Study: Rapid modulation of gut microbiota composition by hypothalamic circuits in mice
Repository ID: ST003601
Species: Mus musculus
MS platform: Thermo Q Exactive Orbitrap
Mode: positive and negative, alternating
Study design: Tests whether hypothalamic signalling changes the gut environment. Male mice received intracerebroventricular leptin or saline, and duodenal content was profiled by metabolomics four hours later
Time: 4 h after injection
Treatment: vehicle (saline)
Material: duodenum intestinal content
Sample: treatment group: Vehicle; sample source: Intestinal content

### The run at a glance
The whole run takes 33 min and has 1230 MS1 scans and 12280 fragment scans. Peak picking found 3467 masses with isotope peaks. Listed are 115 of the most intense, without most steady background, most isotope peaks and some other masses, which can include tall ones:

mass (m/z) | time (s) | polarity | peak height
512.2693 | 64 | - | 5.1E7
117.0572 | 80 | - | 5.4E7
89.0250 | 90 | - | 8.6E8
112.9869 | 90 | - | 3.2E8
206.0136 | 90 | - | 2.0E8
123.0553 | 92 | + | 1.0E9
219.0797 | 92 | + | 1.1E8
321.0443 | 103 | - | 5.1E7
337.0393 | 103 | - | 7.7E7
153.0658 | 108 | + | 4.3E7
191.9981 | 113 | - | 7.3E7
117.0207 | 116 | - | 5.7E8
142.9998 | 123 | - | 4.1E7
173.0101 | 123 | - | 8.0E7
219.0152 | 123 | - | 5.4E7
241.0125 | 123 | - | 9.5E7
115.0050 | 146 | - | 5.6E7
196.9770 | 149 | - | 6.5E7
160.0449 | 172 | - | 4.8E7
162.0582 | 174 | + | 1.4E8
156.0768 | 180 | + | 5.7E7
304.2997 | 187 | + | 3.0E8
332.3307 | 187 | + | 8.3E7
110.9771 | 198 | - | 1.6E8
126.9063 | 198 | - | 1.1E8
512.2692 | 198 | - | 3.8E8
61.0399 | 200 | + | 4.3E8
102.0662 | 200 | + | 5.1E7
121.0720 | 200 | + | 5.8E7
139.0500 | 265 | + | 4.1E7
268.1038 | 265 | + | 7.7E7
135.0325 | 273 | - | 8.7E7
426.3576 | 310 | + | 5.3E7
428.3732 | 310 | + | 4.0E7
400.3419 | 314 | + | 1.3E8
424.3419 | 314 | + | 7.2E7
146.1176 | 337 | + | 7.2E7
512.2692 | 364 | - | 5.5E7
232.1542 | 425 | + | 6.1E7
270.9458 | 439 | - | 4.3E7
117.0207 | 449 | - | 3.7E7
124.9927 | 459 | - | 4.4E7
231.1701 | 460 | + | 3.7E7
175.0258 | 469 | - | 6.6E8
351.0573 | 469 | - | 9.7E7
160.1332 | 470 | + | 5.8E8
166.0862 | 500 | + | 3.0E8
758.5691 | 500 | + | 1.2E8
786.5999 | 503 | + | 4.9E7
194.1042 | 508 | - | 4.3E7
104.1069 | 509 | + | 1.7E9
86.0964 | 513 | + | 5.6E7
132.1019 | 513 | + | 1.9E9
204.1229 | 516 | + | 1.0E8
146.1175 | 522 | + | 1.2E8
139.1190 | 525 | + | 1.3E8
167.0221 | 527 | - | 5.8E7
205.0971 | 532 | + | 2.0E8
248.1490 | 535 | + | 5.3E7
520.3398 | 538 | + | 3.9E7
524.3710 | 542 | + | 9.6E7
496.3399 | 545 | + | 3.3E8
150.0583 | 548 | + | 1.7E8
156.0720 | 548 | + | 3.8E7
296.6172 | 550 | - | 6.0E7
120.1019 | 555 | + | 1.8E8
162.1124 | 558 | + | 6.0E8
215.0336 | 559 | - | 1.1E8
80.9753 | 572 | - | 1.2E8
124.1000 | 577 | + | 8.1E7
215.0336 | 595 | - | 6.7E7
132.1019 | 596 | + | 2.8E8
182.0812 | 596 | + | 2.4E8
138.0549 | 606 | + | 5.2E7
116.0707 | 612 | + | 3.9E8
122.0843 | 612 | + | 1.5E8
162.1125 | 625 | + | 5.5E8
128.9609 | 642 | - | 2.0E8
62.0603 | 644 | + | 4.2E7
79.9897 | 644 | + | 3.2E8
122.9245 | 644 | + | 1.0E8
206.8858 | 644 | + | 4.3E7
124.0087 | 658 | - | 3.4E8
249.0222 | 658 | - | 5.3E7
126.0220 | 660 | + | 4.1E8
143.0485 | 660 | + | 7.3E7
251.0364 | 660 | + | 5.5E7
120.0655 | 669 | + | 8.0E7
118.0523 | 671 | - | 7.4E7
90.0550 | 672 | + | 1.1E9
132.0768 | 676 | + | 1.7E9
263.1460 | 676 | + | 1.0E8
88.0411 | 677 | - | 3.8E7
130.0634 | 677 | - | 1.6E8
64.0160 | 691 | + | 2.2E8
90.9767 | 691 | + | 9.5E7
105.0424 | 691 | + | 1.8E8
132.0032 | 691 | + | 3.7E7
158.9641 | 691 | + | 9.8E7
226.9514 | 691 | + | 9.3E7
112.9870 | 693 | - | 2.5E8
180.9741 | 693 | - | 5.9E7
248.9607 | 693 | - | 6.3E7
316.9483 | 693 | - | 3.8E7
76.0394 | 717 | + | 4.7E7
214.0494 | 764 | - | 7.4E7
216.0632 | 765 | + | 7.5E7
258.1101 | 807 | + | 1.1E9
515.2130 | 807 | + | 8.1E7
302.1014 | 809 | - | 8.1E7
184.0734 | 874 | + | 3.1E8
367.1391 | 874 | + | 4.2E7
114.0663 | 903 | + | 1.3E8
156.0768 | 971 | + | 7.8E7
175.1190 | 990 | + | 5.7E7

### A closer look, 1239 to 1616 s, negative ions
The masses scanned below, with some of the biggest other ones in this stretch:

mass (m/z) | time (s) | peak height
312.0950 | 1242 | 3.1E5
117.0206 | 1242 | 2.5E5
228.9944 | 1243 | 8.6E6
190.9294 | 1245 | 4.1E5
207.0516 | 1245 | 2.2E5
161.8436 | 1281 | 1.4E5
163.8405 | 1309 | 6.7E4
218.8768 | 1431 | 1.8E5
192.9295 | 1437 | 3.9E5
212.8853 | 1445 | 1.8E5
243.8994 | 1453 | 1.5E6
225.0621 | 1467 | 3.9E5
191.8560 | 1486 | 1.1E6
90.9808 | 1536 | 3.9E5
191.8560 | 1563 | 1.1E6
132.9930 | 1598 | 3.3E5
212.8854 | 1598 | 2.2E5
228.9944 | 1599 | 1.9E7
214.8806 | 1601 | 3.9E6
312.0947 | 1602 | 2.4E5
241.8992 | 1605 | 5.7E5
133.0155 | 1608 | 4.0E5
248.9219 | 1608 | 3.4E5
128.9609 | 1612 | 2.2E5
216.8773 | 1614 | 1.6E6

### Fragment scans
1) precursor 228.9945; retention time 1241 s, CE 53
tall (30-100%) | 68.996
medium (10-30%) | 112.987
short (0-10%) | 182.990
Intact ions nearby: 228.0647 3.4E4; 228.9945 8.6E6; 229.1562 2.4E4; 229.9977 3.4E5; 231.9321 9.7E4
Tentative composition C4H3F6O4-. Confidence 0.84.
Fragment ions: 68.996 CF3- | 182.990 C3HF6O2- (loss of CH2O2)

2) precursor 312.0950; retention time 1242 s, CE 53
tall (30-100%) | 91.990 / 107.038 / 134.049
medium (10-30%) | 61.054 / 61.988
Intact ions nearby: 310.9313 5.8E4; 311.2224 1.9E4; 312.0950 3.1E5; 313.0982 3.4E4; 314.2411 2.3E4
Tentative composition C11H14N5O6-. Confidence 0.52.
Fragment ions: 107.038 C6H5NO-• | 134.049 C7H6N2O-•

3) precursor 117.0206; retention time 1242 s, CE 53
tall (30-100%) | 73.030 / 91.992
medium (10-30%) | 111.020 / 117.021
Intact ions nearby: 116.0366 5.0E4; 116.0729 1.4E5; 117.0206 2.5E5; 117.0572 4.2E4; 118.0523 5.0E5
Tentative composition C5HN4-. Another ion of the same compound would help confirm this.

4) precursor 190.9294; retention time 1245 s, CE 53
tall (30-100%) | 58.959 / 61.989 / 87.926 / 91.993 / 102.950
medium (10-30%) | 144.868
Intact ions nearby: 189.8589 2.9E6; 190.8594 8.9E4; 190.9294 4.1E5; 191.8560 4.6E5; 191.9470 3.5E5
Reads as inorganic or metal-containing ion. Confidence 0.80.

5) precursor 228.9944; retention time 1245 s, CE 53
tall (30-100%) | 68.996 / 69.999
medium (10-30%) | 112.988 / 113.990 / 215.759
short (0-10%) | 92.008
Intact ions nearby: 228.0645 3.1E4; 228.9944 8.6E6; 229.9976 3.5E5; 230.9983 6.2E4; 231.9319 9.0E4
Tentative composition C4H3F6O4-. A better scan would help confirm this. Confidence 0.82.
Fragment ions: 68.996 CF3-

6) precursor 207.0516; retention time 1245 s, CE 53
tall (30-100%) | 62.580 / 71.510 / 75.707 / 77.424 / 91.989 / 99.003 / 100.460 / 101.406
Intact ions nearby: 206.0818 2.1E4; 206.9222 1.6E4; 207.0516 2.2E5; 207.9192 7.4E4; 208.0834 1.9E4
Tentative composition C7H11O7-. A better scan would help confirm this. Some main peaks are unassigned, so the spectrum may be mixed.

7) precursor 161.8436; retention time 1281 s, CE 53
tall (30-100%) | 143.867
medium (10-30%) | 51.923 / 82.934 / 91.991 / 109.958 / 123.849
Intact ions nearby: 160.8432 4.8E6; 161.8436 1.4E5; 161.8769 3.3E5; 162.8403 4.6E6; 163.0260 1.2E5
Reads as inorganic or metal-containing ion. Confidence 0.65. The spectrum may be mixed.

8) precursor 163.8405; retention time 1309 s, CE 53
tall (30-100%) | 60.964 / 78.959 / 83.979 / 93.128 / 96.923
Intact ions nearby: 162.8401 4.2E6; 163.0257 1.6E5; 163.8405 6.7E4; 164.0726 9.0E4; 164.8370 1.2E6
Reads as inorganic or metal-containing ion. Confidence 0.65. The spectrum may be mixed.

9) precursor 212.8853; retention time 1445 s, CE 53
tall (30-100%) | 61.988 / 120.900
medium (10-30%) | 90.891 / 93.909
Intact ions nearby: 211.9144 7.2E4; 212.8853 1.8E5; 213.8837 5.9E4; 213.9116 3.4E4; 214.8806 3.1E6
Reads as inorganic or metal-containing ion. Confidence 0.65.

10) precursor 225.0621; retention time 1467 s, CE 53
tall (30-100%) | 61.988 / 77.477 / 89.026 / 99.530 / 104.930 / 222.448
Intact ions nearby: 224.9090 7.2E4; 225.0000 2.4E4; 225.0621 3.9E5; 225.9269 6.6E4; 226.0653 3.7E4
Tentative composition C7H13O8-. Another ion of the same compound would help confirm this. Some main peaks are unassigned, so the spectrum may be mixed.

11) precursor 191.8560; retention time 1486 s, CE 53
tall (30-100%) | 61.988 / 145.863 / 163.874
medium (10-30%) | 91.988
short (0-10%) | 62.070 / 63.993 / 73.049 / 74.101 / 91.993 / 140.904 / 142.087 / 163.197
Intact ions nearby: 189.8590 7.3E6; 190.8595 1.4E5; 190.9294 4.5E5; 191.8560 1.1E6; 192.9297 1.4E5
Reads as inorganic or metal-containing ion. Confidence 0.80.

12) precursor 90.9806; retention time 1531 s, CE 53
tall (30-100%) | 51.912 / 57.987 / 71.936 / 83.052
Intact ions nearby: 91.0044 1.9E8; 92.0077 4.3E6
Reads as inorganic or metal-containing ion. Confidence 0.65. The spectrum may be mixed.

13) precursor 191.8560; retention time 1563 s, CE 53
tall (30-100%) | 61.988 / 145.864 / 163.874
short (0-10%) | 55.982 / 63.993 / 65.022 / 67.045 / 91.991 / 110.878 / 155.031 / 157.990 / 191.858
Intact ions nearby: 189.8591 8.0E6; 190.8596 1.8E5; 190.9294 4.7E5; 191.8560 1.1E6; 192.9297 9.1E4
Reads as inorganic or metal-containing ion. Confidence 0.80.

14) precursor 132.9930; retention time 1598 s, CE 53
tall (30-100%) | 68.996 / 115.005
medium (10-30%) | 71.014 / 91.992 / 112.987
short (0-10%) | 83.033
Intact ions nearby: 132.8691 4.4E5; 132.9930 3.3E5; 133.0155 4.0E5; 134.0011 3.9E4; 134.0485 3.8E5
Low-mass fragments fit 71.014 C3H3O2-. The spectrum may be mixed.

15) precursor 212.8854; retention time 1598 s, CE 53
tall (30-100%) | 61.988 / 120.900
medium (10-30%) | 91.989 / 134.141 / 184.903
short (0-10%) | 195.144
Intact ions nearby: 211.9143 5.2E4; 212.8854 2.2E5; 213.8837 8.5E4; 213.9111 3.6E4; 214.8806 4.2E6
Reads as inorganic or metal-containing ion. A better scan would help confirm this. Confidence 0.77.

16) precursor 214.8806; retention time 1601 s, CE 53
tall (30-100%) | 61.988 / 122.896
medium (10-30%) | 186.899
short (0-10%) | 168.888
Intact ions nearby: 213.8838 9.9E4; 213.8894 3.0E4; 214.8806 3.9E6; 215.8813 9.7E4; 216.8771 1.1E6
Reads as inorganic or metal-containing ion. Confidence 0.80.

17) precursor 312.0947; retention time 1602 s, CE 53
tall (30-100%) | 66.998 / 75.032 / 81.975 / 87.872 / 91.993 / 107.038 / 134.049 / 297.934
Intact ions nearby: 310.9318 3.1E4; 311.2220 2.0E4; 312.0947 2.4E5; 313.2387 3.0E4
[M+HCOO]- of C10H13N5O4; a weak lead is Adenosine, Nc1ncnc2c1ncn2C1OC(CO)C(O)C1O or something close to it. Confidence 0.66.
Fragment ions: 107.038 C6H5NO-• | 134.049 C7H6N2O-•
Ranked candidates for C10H13N5O4 [M+HCOO]-: Adenosine, Nc1ncnc2c1ncn2C1OC(CO)C(O)C1O 0.49 | not listed 0.51

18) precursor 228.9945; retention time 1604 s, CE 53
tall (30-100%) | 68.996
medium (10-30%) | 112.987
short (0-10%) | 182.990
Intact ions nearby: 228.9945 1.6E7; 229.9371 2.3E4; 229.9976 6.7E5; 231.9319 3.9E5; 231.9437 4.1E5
Tentative composition C4H3F6O4-. Confidence 0.84.
Fragment ions: 68.996 CF3- | 182.990 C3HF6O2- (loss of CH2O2)

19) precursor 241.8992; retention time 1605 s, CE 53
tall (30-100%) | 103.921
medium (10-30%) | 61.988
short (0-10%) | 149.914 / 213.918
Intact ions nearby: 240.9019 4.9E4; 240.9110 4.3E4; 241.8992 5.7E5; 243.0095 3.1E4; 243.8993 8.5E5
Reads as inorganic or metal-containing ion. Confidence 0.80.

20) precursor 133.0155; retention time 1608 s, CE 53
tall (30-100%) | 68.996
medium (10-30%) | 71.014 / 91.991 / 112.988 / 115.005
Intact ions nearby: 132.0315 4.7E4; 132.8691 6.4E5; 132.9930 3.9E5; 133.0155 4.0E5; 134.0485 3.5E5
Low-mass fragments fit 71.014 C3H3O2-. The spectrum may be mixed.

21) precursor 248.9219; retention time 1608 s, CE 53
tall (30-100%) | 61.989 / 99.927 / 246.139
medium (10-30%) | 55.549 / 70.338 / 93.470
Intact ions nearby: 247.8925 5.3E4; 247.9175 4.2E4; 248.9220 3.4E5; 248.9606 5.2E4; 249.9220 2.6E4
Reads as inorganic or metal-containing ion. A better scan would help confirm this. Confidence 0.78.

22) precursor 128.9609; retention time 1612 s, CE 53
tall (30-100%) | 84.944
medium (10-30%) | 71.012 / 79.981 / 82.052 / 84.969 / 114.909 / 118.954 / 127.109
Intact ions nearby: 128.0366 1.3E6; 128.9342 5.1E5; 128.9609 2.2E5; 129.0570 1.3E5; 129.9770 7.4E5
Reads as inorganic or metal-containing ion. Confidence 0.65. The spectrum may be mixed.

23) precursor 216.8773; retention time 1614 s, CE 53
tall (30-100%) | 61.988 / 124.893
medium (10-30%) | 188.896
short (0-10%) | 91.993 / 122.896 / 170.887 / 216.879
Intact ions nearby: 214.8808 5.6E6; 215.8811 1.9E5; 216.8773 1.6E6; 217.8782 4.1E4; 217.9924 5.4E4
Reads as inorganic or metal-containing ion. Confidence 0.80.

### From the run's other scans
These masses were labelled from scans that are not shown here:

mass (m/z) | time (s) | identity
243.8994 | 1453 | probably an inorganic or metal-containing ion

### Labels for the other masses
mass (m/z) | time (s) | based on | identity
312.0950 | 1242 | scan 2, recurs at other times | tentatively C11H14N5O6- (perhaps background, or a peak's tail)
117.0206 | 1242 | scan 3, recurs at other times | tentatively C5HN4- (perhaps background, or a peak's tail)
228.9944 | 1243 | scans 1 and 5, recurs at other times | tentatively C4H3F6O4- (perhaps background, or a peak's tail)
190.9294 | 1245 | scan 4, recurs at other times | probably an inorganic or metal-containing ion (perhaps background, or a peak's tail)
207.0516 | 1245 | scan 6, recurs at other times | tentatively C7H11O7- (the spectrum may be mixed) (perhaps background, or a peak's tail)
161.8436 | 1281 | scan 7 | probably an inorganic or metal-containing ion
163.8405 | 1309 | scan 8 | probably an inorganic or metal-containing ion
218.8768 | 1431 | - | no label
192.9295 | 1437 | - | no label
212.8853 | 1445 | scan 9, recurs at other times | probably an inorganic or metal-containing ion (perhaps background, or a peak's tail)
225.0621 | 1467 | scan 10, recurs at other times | tentatively C7H13O8- (the spectrum may be mixed) (perhaps background, or a peak's tail)
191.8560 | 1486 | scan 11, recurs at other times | probably an inorganic or metal-containing ion (perhaps background, or a peak's tail)
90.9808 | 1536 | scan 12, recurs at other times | probably an inorganic or metal-containing ion (perhaps background, or a peak's tail)
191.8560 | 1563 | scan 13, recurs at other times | probably an inorganic or metal-containing ion (perhaps background, or a peak's tail)
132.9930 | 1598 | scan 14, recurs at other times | no label (perhaps background, or a peak's tail)
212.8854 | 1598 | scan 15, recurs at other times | probably an inorganic or metal-containing ion (perhaps background, or a peak's tail)
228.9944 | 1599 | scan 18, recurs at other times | tentatively C4H3F6O4- (perhaps background, or a peak's tail)
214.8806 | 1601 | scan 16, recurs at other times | probably an inorganic or metal-containing ion (perhaps background, or a peak's tail)
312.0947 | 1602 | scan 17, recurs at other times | tentatively Adenosine or an isomer, C10H13N5O4 [M+HCOO]- (perhaps background, or a peak's tail)
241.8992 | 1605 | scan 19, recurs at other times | probably an inorganic or metal-containing ion (perhaps background, or a peak's tail)
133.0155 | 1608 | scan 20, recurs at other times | no label (perhaps background, or a peak's tail)
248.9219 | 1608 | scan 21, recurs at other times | probably an inorganic or metal-containing ion (perhaps background, or a peak's tail)
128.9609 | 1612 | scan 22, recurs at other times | probably an inorganic or metal-containing ion (perhaps background, or a peak's tail)
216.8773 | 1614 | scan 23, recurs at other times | probably an inorganic or metal-containing ion (perhaps background, or a peak's tail)